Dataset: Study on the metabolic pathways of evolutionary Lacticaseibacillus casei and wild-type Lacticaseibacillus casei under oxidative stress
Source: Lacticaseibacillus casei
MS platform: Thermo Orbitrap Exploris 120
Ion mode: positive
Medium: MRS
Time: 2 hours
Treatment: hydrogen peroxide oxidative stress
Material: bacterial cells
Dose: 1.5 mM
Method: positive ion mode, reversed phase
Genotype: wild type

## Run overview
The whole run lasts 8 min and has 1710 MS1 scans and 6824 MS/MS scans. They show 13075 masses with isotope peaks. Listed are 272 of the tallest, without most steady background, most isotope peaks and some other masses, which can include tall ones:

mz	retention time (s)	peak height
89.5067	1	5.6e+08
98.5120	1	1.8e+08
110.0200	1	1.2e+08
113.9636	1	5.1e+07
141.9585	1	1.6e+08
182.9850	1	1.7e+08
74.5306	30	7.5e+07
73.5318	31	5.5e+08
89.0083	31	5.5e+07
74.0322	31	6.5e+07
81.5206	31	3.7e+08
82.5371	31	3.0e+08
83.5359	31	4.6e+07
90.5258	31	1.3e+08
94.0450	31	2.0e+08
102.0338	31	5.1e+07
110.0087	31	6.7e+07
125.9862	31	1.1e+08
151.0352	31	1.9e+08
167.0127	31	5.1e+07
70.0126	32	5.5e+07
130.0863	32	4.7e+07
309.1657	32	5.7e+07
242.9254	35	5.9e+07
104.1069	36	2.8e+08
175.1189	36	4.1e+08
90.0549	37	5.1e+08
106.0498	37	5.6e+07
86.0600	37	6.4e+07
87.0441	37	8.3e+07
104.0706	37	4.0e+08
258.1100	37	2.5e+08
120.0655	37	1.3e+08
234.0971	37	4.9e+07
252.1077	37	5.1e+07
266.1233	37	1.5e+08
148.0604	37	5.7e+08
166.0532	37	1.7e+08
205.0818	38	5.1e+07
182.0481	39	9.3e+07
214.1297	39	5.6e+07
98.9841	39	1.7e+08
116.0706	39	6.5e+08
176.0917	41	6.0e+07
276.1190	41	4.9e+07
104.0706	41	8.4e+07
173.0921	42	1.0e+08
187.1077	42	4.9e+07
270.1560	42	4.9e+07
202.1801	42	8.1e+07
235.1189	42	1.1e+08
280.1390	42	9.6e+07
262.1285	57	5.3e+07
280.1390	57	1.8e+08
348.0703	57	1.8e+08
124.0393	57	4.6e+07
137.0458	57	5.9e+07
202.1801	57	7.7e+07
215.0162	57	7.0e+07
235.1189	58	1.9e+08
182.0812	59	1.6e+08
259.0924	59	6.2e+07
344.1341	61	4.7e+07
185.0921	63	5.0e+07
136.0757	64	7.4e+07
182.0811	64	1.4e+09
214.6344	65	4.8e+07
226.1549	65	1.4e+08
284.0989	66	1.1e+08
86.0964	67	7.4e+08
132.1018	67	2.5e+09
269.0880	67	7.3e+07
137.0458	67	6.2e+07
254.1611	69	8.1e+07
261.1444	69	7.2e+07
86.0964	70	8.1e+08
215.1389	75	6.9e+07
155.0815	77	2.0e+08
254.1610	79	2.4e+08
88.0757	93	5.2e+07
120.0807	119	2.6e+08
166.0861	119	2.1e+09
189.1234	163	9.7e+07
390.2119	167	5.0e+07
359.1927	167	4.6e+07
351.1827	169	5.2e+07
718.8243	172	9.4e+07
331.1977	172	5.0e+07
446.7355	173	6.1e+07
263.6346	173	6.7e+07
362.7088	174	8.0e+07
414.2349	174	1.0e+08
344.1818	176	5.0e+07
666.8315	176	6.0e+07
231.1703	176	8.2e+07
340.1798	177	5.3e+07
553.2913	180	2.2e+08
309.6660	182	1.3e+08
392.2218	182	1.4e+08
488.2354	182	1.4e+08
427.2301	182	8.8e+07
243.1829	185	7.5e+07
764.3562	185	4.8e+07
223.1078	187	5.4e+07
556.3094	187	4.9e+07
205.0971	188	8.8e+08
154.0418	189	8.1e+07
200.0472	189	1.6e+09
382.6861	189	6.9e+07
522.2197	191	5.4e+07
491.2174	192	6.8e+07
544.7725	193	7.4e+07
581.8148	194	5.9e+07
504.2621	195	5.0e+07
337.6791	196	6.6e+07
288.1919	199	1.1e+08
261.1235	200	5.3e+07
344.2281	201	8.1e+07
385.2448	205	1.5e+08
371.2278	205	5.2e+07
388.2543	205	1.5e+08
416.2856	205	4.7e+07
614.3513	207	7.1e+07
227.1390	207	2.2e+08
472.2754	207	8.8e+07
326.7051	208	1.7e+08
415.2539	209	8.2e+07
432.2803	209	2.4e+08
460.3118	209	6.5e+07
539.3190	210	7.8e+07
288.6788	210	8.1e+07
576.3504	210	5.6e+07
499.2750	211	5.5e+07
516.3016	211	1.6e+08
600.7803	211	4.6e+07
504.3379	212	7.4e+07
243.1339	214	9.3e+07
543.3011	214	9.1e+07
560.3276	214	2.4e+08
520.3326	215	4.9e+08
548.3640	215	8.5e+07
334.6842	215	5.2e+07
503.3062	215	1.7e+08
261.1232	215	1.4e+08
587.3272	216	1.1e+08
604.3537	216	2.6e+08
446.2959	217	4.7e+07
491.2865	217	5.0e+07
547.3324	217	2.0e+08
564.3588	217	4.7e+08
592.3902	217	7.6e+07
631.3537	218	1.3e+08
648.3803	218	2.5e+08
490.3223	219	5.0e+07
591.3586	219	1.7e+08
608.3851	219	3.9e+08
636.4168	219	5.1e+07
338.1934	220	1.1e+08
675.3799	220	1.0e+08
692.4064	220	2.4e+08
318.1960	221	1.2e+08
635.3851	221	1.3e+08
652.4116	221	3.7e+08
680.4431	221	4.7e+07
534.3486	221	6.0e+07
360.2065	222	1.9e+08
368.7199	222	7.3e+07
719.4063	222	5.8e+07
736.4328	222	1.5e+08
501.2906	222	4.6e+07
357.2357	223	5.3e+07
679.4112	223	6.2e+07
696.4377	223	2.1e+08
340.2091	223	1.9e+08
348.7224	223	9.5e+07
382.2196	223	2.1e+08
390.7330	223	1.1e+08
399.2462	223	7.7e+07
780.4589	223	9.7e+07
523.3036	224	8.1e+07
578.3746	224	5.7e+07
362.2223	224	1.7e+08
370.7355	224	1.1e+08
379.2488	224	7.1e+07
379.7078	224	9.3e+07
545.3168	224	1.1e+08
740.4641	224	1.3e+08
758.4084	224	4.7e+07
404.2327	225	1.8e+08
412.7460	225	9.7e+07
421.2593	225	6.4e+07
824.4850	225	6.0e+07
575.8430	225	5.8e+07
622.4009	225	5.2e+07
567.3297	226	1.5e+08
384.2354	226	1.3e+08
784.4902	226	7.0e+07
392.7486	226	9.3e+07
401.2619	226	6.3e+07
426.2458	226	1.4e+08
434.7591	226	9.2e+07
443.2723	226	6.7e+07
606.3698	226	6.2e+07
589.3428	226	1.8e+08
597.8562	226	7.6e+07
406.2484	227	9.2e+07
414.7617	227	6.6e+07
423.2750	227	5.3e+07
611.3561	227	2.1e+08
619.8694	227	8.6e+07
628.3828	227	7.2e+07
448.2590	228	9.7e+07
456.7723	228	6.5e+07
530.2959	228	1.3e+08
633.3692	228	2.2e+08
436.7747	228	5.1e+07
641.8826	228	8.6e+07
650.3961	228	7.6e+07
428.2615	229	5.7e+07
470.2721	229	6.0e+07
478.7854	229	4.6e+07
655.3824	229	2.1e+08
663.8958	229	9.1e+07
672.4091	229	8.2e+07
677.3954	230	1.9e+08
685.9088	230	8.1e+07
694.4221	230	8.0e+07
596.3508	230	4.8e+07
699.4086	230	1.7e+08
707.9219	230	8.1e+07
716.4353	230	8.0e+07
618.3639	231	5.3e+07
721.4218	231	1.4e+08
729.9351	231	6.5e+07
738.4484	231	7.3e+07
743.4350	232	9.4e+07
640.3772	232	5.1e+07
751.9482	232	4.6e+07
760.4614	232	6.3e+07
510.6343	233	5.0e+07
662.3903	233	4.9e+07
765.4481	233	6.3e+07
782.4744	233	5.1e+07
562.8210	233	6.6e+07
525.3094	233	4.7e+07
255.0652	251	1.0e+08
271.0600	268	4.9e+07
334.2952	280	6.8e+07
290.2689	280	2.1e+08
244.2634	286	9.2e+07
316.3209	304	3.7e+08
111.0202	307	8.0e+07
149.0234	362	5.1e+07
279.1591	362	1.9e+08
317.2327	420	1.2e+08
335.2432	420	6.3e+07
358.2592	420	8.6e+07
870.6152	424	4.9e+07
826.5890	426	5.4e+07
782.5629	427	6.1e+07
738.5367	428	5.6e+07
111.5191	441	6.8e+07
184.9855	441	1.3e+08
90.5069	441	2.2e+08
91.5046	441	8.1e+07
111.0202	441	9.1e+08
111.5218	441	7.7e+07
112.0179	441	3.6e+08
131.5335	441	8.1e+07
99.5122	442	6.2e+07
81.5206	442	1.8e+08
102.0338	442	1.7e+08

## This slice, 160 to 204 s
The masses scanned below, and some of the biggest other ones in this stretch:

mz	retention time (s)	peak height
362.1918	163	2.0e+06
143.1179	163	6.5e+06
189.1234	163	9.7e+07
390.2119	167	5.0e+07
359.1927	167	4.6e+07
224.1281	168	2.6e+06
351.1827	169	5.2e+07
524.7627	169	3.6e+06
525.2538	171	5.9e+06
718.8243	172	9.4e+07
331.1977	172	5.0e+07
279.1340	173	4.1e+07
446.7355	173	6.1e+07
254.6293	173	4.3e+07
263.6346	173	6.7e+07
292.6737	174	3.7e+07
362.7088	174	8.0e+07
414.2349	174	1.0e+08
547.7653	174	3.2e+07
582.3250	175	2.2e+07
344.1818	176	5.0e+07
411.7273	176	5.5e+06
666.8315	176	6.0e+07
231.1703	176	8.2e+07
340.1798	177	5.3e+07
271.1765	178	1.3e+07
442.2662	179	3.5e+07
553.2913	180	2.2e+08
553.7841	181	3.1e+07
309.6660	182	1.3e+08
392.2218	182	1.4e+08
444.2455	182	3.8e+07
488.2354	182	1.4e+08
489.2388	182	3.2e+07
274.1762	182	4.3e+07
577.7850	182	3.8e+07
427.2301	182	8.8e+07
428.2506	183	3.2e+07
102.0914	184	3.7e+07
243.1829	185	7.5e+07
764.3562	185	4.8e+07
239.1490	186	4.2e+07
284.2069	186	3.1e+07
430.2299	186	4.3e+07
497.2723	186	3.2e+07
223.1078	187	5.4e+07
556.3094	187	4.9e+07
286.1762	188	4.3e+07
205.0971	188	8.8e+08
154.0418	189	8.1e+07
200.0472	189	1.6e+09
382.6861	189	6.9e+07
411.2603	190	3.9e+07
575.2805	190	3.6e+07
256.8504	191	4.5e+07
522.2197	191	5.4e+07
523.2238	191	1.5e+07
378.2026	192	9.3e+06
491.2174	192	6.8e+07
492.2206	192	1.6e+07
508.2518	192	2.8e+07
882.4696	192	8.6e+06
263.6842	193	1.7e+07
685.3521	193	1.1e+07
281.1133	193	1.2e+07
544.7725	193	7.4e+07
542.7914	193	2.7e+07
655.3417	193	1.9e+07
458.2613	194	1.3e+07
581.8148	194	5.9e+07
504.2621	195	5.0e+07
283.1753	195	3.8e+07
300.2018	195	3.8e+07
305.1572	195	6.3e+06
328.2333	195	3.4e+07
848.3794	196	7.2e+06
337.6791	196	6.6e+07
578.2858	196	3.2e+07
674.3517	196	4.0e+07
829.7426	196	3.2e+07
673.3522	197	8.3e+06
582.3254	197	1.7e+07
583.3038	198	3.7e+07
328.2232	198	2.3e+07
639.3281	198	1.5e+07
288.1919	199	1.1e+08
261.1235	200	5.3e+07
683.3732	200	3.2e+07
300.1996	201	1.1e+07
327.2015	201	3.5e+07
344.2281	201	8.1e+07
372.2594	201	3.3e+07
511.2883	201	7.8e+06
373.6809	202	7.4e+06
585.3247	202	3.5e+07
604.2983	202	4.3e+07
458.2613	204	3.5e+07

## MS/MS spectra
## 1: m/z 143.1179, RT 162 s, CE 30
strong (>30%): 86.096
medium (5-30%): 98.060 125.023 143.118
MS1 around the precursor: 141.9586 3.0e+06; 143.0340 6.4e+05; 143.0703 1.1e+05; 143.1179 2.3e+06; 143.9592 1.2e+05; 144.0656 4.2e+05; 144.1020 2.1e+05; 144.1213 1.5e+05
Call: Ion C7H15N2O+, likely [M+H]+ of C7H14N2O; structure open.
Peak formulas, by exact mass: 86.096: C5H12N+; 98.060: C5H8NO+; 143.118: C7H15N2O+ (precursor)

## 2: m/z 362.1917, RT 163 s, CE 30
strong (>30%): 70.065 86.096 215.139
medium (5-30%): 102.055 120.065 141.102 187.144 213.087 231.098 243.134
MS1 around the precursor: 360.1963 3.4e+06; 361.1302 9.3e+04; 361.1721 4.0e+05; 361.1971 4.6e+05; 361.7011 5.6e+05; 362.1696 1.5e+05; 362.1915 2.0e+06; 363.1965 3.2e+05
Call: Ion C15H28N3O7+, likely [M+H]+ of C15H27N3O7; structure open.
Candidates for C15H27N3O7 [M+H]+, with the chance of each: Leu-Glu-Thr, CC(C)CC(N)C(=O)NC(CCC(=O)O)C(=O)NC(C(=O)O)C(C)O, p=0.09; Ile-Glu-Thr, CCC(C)C(N)C(=O)NC(CCC(=O)O)C(=O)NC(C(=O)O)C(C)O, p=0.05; Leu-Thr-Glu, CC(C)CC(N)C(=O)NC(C(=O)NC(CCC(=O)O)C(=O)O)C(C)O, p=0.04; none of these, p=0.82
Peak formulas, by exact mass: 70.065: C4H8N+; 86.096: C5H12N+; 102.055: C4H8NO2+; 120.065: C4H10NO3+; 141.102: C7H13N2O+; 187.144: C9H19N2O2+; 213.087: C9H13N2O4+; 215.139: C10H19N2O3+; 231.098: C9H15N2O5+; 243.134: C11H19N2O4+

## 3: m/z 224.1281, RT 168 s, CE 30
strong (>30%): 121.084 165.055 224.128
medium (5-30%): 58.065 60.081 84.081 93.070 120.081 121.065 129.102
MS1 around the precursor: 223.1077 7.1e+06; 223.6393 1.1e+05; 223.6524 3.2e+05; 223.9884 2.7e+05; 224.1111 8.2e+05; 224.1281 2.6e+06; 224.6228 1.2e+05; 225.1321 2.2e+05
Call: Ion formula probably C12H18NO3+.
Peak formulas, by exact mass: 58.065: C3H8N+; 60.081: C3H10N+; 84.081: C5H10N+; 93.070: C7H9+; 120.081: C8H10N+; 121.065: C8H9O+; 165.055: C9H9O3+; 224.128: C12H18NO3+ (precursor)

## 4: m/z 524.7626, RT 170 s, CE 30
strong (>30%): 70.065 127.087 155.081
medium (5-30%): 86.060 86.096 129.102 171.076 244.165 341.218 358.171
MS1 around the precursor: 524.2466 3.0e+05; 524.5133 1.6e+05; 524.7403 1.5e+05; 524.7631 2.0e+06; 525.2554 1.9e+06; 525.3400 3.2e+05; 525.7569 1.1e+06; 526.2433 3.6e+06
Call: Small ions: 171.076 C7H11N2O3+, 155.081 C7H11N2O2+, 129.102 C6H13N2O+, 127.087 C6H11N2O+, 86.096 C5H12N+, 86.060 C4H8NO+, 70.065 C4H8N+. No formula scored well. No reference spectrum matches. The spectrum may be mixed.

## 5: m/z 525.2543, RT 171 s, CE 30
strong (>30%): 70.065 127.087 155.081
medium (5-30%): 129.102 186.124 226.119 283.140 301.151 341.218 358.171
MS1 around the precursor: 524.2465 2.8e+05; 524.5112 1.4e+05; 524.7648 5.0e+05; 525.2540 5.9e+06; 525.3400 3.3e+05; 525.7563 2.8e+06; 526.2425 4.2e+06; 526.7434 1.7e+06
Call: Small ions: 155.081 C7H11N2O2+, 129.102 C6H13N2O+, 127.087 C6H11N2O+, 70.065 C4H8N+. No formula scored well. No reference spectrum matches.

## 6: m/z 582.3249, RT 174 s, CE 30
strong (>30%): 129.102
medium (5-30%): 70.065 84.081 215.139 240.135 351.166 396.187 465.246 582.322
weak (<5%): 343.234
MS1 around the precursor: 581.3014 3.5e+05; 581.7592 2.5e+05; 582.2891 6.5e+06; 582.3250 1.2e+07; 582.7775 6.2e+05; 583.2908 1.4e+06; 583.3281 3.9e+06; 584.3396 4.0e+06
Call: Ion C26H44N7O8+, likely [M+H]+ of C26H43N7O8; structure open.
Candidates for C26H43N7O8 [M+H]+, with the chance of each: CC(C)C(NC(=O)C1CCCN1C(=O)C(CCCCN)NC(=O)C(CCC(N)=O)NC(=O)C1CCC(=O)N1)C(=O)O (in silico), p=0.21; none of these, p=0.79
Peak formulas, by exact mass: 70.065: C4H8N+; 84.081: C5H10N+; 129.102: C6H13N2O+; 215.139: C10H19N2O3+; 240.135: C11H18N3O3+; 343.234: C16H31N4O4+; 351.166: C16H23N4O5+; 396.187: C17H26N5O6+; 465.246: C21H33N6O6+; 582.322: C26H44N7O8+ (precursor)

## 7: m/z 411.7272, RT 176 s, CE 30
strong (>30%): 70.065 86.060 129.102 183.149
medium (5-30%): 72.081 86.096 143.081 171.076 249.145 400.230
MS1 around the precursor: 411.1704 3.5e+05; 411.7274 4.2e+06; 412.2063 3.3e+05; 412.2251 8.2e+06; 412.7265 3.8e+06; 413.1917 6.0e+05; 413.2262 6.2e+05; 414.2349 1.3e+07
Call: Small ions: 171.076 C7H11N2O3+, 143.081 C6H11N2O2+, 129.102 C6H13N2O+, 86.096 C5H12N+, 86.060 C4H8NO+, 72.081 C4H10N+, 70.065 C4H8N+. No formula scored well. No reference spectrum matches. The spectrum may be mixed.

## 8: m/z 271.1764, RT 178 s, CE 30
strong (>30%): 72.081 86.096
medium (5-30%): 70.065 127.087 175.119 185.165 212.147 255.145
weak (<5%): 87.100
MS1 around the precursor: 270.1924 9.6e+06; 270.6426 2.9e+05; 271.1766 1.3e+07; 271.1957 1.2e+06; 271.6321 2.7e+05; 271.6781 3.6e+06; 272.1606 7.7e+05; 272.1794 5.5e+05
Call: Ion formula probably C12H23N4O3+.
Peak formulas, by exact mass: 70.065: C4H8N+; 72.081: C4H10N+; 86.096: C5H12N+; 127.087: C6H11N2O+; 175.119: C6H15N4O2+; 185.165: C10H21N2O+; 255.145: C11H19N4O3+

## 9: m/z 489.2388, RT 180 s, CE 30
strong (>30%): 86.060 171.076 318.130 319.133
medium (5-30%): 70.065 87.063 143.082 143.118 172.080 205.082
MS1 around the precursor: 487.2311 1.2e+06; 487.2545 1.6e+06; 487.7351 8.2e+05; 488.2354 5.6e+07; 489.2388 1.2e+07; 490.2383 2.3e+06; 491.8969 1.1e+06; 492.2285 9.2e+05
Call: Ion C20H34N5O9+, likely [M+H]+ of C20H33N5O9; structure open. The selected precursor is its M+1 isotope peak.

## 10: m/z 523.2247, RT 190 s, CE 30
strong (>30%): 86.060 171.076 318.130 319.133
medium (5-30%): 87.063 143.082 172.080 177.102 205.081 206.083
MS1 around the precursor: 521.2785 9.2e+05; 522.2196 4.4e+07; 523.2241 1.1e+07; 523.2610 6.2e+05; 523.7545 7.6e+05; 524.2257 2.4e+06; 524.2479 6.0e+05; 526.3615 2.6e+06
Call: Ion C23H32N5O9+, likely [M+H]+ of C23H31N5O9; structure open. Likely class: Carboxylic acids and derivatives. The selected precursor is its M+1 isotope peak.

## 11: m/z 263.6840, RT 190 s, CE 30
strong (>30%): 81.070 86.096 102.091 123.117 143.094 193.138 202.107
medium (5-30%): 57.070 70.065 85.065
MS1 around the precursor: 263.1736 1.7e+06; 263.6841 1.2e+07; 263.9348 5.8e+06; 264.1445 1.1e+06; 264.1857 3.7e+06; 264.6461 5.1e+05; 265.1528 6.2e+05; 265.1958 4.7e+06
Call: Reads as multiply charged ion. This ion alone may not settle the call. The spectrum may be mixed.

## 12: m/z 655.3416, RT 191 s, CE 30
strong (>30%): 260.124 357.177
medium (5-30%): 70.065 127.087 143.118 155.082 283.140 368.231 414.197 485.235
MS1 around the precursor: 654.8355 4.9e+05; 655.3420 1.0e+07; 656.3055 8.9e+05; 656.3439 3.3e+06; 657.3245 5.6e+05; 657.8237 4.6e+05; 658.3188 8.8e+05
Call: Ion formula probably C28H47N8O10+.
Peak formulas, by exact mass: 70.065: C4H8N+; 127.087: C6H11N2O+; 143.118: C7H15N2O+; 155.082: C7H11N2O2+; 260.124: C10H18N3O5+; 283.140: C12H19N4O4+; 357.177: C15H25N4O6+; 485.235: C20H33N6O8+

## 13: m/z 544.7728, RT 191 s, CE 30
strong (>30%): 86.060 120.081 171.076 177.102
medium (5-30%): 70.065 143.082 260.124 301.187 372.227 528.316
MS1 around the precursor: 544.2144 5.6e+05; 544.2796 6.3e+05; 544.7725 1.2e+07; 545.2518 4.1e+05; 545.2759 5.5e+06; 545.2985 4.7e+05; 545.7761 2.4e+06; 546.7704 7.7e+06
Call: Reads as multiply charged ion. This ion alone may not settle the call.

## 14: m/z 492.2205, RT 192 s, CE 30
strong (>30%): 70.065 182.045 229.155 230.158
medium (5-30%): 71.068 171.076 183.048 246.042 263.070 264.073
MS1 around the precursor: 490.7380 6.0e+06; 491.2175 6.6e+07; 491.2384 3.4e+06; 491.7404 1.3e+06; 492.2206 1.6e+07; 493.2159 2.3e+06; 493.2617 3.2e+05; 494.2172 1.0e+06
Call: Ion C20H35N4O8S+, likely [M+H]+ of C20H34N4O8S; structure open. The selected precursor is its M+1 isotope peak.

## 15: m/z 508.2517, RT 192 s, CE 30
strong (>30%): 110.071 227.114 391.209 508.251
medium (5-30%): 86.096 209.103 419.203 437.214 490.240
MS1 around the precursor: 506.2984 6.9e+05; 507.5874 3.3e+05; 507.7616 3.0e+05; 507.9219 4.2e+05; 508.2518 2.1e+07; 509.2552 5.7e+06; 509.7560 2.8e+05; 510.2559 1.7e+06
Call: Ion C22H34N7O7+, likely [M+H]+ of C22H33N7O7; structure open. Likely class: Polypeptides.
Candidates for C22H33N7O7 [M+H]+, with the chance of each: CC(C)CC(NC(=O)CNC(=O)C1CCC(=O)N1)C(=O)NC(Cc1cnc[nH]1)C(=O)NC(C)C(=O)O (in silico), p=0.12; CCC(C)C(NC(=O)CNC(=O)C1CCC(=O)N1)C(=O)NC(Cc1cnc[nH]1)C(=O)NC(C)C(=O)O (in silico), p=0.07; none of these, p=0.81
Peak formulas, by exact mass: 86.096: C5H12N+; 110.071: C5H8N3+; 209.103: C9H13N4O2+; 227.114: C9H15N4O3+; 391.209: C18H27N6O4+; 419.203: C19H27N6O5+; 437.214: C19H29N6O6+; 490.240: C22H32N7O6+; 508.251: C22H34N7O7+ (precursor)

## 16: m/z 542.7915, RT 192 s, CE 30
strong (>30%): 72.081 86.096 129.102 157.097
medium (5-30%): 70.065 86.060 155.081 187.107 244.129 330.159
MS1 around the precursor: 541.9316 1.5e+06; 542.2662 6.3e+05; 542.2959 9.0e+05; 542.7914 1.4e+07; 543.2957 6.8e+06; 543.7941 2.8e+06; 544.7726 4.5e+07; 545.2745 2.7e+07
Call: Reads as multiply charged ion. This ion alone may not settle the call.

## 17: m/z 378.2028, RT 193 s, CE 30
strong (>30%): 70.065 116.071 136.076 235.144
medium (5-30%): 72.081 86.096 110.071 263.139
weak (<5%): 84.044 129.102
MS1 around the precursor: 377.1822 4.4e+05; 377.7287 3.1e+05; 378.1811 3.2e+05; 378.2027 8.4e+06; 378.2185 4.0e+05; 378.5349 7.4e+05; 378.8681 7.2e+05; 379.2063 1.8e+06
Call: Ion C19H28N3O5+, likely [M+H]+ of C19H27N3O5; structure open. Likely class: Carboxylic acids and derivatives.
Candidates for C19H27N3O5 [M+H]+, with the chance of each: Val-Tyr-Pro, CC(C)C(N)C(=O)NC(Cc1ccc(O)cc1)C(=O)N1CCCC1C(=O)O, p=0.27; Tyr-Val-Pro, CC(C)C(NC(=O)C(N)Cc1ccc(O)cc1)C(=O)N1CCCC1C(=O)O, p=0.20; none of these, p=0.53
Peak formulas, by exact mass: 70.065: C4H8N+; 72.081: C4H10N+; 84.044: C4H6NO+; 86.096: C5H12N+; 110.071: C5H8N3+; 116.071: C5H10NO2+; 129.102: C6H13N2O+; 136.076: C8H10NO+; 235.144: C13H19N2O2+; 263.139: C14H19N2O3+

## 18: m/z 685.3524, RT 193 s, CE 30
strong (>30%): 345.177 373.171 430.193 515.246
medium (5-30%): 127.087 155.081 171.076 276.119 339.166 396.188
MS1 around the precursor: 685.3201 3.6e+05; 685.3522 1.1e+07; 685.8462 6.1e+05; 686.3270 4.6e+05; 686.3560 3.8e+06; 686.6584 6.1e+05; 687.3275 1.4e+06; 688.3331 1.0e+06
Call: Ion formula probably C29H49N8O11+. This ion alone may not settle the call.
Peak formulas, by exact mass: 127.087: C6H11N2O+; 155.081: C7H11N2O2+; 171.076: C7H11N2O3+; 276.119: C10H18N3O6+; 339.166: C15H23N4O5+; 345.177: C14H25N4O6+; 396.188: C17H26N5O6+; 430.193: C17H28N5O8+; 515.246: C21H35N6O9+

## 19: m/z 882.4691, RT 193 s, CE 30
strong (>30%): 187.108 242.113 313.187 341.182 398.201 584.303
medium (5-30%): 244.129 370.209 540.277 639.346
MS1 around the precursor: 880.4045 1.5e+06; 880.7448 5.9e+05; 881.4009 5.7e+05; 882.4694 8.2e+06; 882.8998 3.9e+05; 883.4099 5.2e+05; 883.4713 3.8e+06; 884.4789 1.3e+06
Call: No formula scored well. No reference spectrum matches.

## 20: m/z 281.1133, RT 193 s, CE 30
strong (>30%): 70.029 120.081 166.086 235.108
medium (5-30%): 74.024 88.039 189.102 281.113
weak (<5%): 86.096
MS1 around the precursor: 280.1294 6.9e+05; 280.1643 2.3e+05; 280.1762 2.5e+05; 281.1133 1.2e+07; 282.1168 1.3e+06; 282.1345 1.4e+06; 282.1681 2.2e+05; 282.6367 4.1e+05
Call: Tentatively beta-aspartyl-phenylalanine, NC(CC(=O)NC(Cc1ccccc1)C(=O)O)C(=O)O (C13H16N2O5, [M+H]+).
Candidates for C13H16N2O5 [M+H]+, with the chance of each: beta-aspartyl-phenylalanine, NC(CC(=O)NC(Cc1ccccc1)C(=O)O)C(=O)O, p=0.62; Asp-Phe, NC(CC(=O)O)C(=O)NC(Cc1ccccc1)C(=O)O, p=0.05; none of these, p=0.33
Peak formulas, by exact mass: 70.029: C3H4NO+; 74.024: C2H4NO2+; 86.096: C5H12N+; 88.039: C3H6NO2+; 120.081: C8H10N+; 166.086: C9H12NO2+; 189.102: C11H13N2O+; 235.108: C12H15N2O3+; 281.113: C13H17N2O5+ (precursor)

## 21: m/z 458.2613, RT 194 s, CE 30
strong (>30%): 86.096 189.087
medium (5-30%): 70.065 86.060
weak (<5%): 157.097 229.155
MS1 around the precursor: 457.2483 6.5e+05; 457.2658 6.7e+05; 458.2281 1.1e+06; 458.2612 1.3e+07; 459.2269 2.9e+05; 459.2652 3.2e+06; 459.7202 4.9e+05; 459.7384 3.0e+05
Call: Ion formula probably C20H36N5O7+.
Peak formulas, by exact mass: 70.065: C4H8N+; 86.060: C4H8NO+; 86.096: C5H12N+; 157.097: C7H13N2O2+; 189.087: C7H13N2O4+; 229.155: C11H21N2O3+

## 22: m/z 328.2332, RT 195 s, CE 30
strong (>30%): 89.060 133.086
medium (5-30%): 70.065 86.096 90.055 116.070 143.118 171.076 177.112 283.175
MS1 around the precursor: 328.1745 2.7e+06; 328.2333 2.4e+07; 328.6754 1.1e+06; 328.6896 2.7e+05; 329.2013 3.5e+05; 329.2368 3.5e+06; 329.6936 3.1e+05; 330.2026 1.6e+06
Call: Ion formula probably C14H34NO7+. Likely class: Organooxygen compounds. This scan alone may not settle the call.
Peak formulas, by exact mass: 89.060: C4H9O2+; 133.086: C6H13O3+; 177.112: C8H17O4+; 283.175: C12H27O7+

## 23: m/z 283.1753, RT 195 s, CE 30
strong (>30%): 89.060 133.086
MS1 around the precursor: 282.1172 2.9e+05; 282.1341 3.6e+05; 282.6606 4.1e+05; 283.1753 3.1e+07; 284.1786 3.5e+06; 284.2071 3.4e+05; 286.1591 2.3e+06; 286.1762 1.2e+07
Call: Appears at about the same time as scan 22, whose fragments include this mass, so it may be a piece formed before the scan. Going by this scan only: Likely Hexaethylene glycol, OCCOCCOCCOCCOCCOCCO (C12H26O7, [M+H]+). Likely class: Organooxygen compounds.
Candidates for C12H26O7 [M+H]+, with the chance of each: Hexaethylene glycol, OCCOCCOCCOCCOCCOCCO, p=0.83; none of these, p=0.17
Peak formulas, by exact mass: 89.060: C4H9O2+ from *CCOCCO; 133.086: C6H13O3+ from *CCOCCOCCO

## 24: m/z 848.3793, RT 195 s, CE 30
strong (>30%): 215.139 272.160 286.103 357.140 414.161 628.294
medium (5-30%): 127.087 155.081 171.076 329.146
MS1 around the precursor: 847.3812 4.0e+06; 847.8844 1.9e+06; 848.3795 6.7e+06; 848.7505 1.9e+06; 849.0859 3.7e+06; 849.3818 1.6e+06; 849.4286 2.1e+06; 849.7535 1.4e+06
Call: Small ions: 171.076 C7H11N2O3+, 155.081 C7H11N2O2+, 127.087 C6H11N2O+. No formula scored well. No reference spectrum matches. The spectrum may be mixed.

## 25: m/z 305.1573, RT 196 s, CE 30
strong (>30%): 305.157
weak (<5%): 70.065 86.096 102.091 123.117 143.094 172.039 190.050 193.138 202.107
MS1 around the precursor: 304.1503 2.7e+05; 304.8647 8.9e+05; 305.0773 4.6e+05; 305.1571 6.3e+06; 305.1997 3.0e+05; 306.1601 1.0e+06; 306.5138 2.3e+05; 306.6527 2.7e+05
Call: Elutes with scan 23, and together they fit one molecule, C12H26O7, as [M+H]+ there and [M+Na]+ here. From this scan alone: Small ions: 123.117 C9H15+, 102.091 C5H12NO+, 86.096 C5H12N+, 70.065 C4H8N+. No formula scored well. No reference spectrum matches.

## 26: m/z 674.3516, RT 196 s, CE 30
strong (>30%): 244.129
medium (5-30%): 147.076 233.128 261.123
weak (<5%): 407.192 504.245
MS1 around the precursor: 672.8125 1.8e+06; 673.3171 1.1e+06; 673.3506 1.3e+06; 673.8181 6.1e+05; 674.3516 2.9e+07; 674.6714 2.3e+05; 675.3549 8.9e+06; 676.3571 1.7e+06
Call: [M+H]+ of C32H47N7O9; a weak lead is CC(N)C(=O)NC(C(=O)N1CCCC1C(=O)NC(Cc1ccc(O)cc1)C(=O)N1CCCC1C(=O)NC(CCC(N)=O)C(=O)O)C(C)C or something close to it.
Peak formulas, by exact mass: 147.076: C5H11N2O3+; 233.128: C13H17N2O2+; 244.129: C10H18N3O4+; 261.123: C14H17N2O3+; 407.192: C19H27N4O6+; 504.245: C24H34N5O7+

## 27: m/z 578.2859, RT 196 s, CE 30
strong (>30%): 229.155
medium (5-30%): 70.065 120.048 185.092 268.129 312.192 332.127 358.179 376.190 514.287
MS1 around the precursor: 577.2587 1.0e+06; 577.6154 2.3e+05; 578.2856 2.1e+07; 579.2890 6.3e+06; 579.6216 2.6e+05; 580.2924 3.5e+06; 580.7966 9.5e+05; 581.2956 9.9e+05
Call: Ion formula probably C24H44N5O9S+.
Peak formulas, by exact mass: 70.065: C4H8N+; 120.048: C4H10NOS+; 185.092: C8H13N2O3+; 229.155: C11H21N2O3+; 268.129: C12H18N3O4+; 312.192: C15H26N3O4+; 332.127: C13H22N3O5S+; 358.179: C16H28N3O4S+; 376.190: C16H30N3O5S+; 514.287: C23H40N5O8+

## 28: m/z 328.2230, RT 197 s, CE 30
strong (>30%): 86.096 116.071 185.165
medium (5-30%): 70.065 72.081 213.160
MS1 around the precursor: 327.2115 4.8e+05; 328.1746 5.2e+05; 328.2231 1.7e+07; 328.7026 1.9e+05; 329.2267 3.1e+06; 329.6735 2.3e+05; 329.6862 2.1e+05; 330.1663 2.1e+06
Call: Ion C16H30N3O4+, likely [M+H]+ of C16H29N3O4; structure open. Likely class: Carboxylic acids and derivatives.
Candidates for C16H29N3O4 [M+H]+, with the chance of each: Ile-Val-Pro, CCC(C)C(N)C(=O)NC(C(=O)N1CCCC1C(=O)O)C(C)C, p=0.10; Val-Ile-Pro, CCC(C)C(NC(=O)C(N)C(C)C)C(=O)N1CCCC1C(=O)O, p=0.08; Leu-Val-Pro, CC(C)CC(N)C(=O)NC(C(=O)N1CCCC1C(=O)O)C(C)C, p=0.06; Val-Leu-Pro, CC(C)CC(NC(=O)C(N)C(C)C)C(=O)N1CCCC1C(=O)O, p=0.04; none of these, p=0.72
Peak formulas, by exact mass: 70.065: C4H8N+; 72.081: C4H10N+; 86.096: C5H12N+; 116.071: C5H10NO2+; 185.165: C10H21N2O+; 213.160: C11H21N2O2+

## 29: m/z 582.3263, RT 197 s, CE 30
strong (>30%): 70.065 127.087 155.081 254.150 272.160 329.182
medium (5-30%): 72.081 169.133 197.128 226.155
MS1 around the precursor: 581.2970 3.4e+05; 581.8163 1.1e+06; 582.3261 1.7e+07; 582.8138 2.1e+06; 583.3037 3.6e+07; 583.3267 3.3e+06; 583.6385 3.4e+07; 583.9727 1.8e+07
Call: Ion C26H44N7O8+, likely [M+H]+ of C26H43N7O8; structure open. This scan alone may not settle the call.
Candidates for C26H43N7O8 [M+H]+, with the chance of each: CC(C)C(NC(=O)C1CCCN1C(=O)CN)C(=O)NCC(=O)N1CCCC1C(=O)NC(C(=O)NCC(=O)O)C(C)C (in silico), p=0.15; none of these, p=0.85
Peak formulas, by exact mass: 70.065: C4H8N+; 72.081: C4H10N+; 127.087: C6H11N2O+; 155.081: C7H11N2O2+; 169.133: C9H17N2O+; 197.128: C10H17N2O2+; 226.155: C11H20N3O2+; 254.150: C12H20N3O3+; 272.160: C12H22N3O4+; 329.182: C14H25N4O5+

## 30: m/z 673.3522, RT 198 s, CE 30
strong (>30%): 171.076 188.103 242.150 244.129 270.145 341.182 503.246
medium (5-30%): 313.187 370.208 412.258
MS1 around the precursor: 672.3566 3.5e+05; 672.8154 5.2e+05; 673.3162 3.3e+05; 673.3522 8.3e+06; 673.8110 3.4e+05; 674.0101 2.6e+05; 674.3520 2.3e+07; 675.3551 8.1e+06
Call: Small ions: 171.076 C7H11N2O3+. No formula scored well. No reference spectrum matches.

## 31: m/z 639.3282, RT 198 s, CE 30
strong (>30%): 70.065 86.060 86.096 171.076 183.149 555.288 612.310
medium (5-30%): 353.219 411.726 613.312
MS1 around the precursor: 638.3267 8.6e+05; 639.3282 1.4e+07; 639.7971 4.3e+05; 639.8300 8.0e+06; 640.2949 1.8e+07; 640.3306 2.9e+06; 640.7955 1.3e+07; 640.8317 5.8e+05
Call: Reads as multiply charged ion. This ion alone may not settle the call.

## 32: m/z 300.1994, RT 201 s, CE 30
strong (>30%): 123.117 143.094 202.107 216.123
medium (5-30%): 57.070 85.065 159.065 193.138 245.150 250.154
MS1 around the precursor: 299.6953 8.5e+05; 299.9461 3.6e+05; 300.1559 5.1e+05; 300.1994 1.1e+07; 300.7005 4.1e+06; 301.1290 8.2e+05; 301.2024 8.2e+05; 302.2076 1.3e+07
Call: Reads as multiply charged ion. This ion alone may not settle the call.

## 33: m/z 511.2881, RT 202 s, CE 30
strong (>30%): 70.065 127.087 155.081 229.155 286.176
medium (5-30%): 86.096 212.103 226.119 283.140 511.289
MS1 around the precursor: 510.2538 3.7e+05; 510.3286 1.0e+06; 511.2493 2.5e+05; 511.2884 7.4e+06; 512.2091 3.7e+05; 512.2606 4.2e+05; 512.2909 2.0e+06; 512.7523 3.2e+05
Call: Ion C23H39N6O7+, likely [M+H]+ of C23H38N6O7; structure open.
Peak formulas, by exact mass: 70.065: C4H8N+; 86.096: C5H12N+; 127.087: C6H11N2O+; 155.081: C7H11N2O2+; 212.103: C9H14N3O3+; 226.119: C10H16N3O3+; 229.155: C11H21N2O3+; 283.140: C12H19N4O4+; 286.176: C13H24N3O4+; 511.289: C23H39N6O7+ (precursor)

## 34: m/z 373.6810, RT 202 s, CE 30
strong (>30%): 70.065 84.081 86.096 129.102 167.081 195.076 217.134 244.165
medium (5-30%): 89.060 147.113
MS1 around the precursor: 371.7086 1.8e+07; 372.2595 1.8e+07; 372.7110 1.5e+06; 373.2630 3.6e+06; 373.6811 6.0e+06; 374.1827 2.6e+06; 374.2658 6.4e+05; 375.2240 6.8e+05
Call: Small ions: 167.081 C8H11N2O2+, 147.113 C6H15N2O2+, 129.102 C6H13N2O+, 89.060 C4H9O2+, 86.096 C5H12N+, 84.081 C5H10N+, 70.065 C4H8N+. No formula scored well. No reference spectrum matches. The spectrum may be mixed.

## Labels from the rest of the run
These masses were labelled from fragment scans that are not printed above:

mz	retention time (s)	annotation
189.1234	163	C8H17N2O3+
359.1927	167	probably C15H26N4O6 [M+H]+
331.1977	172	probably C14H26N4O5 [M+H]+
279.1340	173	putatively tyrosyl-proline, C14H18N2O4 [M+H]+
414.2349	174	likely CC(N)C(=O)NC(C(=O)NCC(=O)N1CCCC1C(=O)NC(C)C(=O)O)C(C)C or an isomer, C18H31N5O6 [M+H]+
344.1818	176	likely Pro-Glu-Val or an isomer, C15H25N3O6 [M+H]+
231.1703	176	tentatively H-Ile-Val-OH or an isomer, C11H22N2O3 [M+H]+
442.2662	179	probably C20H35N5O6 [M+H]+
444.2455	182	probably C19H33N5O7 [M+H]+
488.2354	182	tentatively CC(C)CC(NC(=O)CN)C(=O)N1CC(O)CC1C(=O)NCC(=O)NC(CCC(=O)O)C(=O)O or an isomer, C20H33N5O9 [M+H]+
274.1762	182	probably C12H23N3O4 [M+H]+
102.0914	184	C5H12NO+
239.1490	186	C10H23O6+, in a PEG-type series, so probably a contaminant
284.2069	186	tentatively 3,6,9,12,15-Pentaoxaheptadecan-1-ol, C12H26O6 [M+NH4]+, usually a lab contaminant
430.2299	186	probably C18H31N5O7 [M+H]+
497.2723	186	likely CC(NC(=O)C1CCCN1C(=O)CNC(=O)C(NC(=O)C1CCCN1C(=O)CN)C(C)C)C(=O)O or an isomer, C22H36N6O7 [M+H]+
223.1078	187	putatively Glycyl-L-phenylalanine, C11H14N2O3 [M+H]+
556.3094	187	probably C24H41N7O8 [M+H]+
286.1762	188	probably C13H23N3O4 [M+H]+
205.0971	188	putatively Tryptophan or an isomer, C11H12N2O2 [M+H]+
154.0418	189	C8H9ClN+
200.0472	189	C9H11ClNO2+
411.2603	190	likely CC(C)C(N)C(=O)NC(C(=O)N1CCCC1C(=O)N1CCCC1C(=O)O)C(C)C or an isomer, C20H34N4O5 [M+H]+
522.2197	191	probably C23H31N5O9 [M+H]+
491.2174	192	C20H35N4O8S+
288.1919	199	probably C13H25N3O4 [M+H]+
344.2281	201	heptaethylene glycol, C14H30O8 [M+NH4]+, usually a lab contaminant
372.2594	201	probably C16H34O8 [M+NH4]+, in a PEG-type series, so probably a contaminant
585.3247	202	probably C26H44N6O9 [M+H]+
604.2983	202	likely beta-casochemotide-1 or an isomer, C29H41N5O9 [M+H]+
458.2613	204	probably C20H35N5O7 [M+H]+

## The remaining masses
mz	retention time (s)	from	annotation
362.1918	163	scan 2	probably C15H27N3O7 [M+H]+
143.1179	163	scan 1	probably C7H14N2O [M+H]+
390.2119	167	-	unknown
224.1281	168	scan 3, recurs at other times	tentatively C12H18NO3+ (perhaps background, or a peak's tail)
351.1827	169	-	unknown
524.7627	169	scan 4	unknown
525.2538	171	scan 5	unknown
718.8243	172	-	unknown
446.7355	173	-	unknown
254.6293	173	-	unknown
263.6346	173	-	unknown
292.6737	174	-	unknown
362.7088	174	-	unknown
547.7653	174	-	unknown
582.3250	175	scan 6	probably C26H43N7O8 [M+H]+
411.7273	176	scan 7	unknown
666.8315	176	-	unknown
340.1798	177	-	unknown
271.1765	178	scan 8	tentatively C12H23N4O3+
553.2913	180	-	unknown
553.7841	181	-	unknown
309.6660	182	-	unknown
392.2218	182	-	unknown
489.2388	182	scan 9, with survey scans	probably an isotope peak of 488.2354
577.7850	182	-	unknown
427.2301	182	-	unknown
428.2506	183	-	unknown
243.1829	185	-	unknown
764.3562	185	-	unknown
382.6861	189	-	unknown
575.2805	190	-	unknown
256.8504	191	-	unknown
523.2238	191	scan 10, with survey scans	probably an isotope peak of 522.2197
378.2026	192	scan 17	probably C19H27N3O5 [M+H]+
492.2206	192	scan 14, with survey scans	probably an isotope peak of 491.2174
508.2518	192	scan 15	probably C22H33N7O7 [M+H]+
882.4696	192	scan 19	unknown
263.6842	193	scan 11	probably a multiply charged ion
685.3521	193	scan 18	tentatively C29H49N8O11+
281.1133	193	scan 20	tentatively beta-aspartyl-phenylalanine, C13H16N2O5 [M+H]+
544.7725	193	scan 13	probably a multiply charged ion
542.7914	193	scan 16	probably a multiply charged ion
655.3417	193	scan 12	tentatively C28H47N8O10+
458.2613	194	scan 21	tentatively C20H36N5O7+
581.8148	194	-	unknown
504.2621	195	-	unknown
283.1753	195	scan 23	likely Hexaethylene glycol, C12H26O7 [M+H]+, usually a lab contaminant
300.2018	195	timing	probably [M+NH4]+ of the molecule that gives 283.1753 (likely Hexaethylene glycol), usually a lab contaminant
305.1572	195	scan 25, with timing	probably [M+Na]+ of the molecule that gives 283.1753 (likely Hexaethylene glycol), usually a lab contaminant
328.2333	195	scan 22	tentatively C14H34NO7+, in a PEG-type series, so probably a contaminant
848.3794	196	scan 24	unknown
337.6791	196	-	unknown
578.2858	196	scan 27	tentatively C24H44N5O9S+
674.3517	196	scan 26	tentatively CC(N)C(=O)NC(C(=O)N1CCCC1C(=O)NC(Cc1ccc(O)cc1)C(=O)N1CCCC1C(=O)NC(CCC(N)=O)C(=O)O)C(C)C or an isomer, C32H47N7O9 [M+H]+
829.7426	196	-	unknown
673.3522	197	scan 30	unknown
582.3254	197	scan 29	probably C26H43N7O8 [M+H]+
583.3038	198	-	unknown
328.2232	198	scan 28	probably C16H29N3O4 [M+H]+
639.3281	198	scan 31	probably a multiply charged ion
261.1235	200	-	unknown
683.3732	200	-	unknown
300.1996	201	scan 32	probably a multiply charged ion
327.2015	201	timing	probably [M+H]+ of the molecule that gives 344.2281 (heptaethylene glycol), usually a lab contaminant
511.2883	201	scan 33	probably C23H38N6O7 [M+H]+
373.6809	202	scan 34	unknown

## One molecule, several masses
- At 195 s, 3 masses probably come from one molecule, likely Hexaethylene glycol (C12H26O7), usually a lab contaminant: 283.1753 [M+H]+, 305.1572 [M+Na]+ and 300.2018 [M+NH4]+.
- At 201 s, 2 masses probably come from one molecule, heptaethylene glycol (C14H30O8), usually a lab contaminant: 344.2281 [M+NH4]+ and 327.2015 [M+H]+.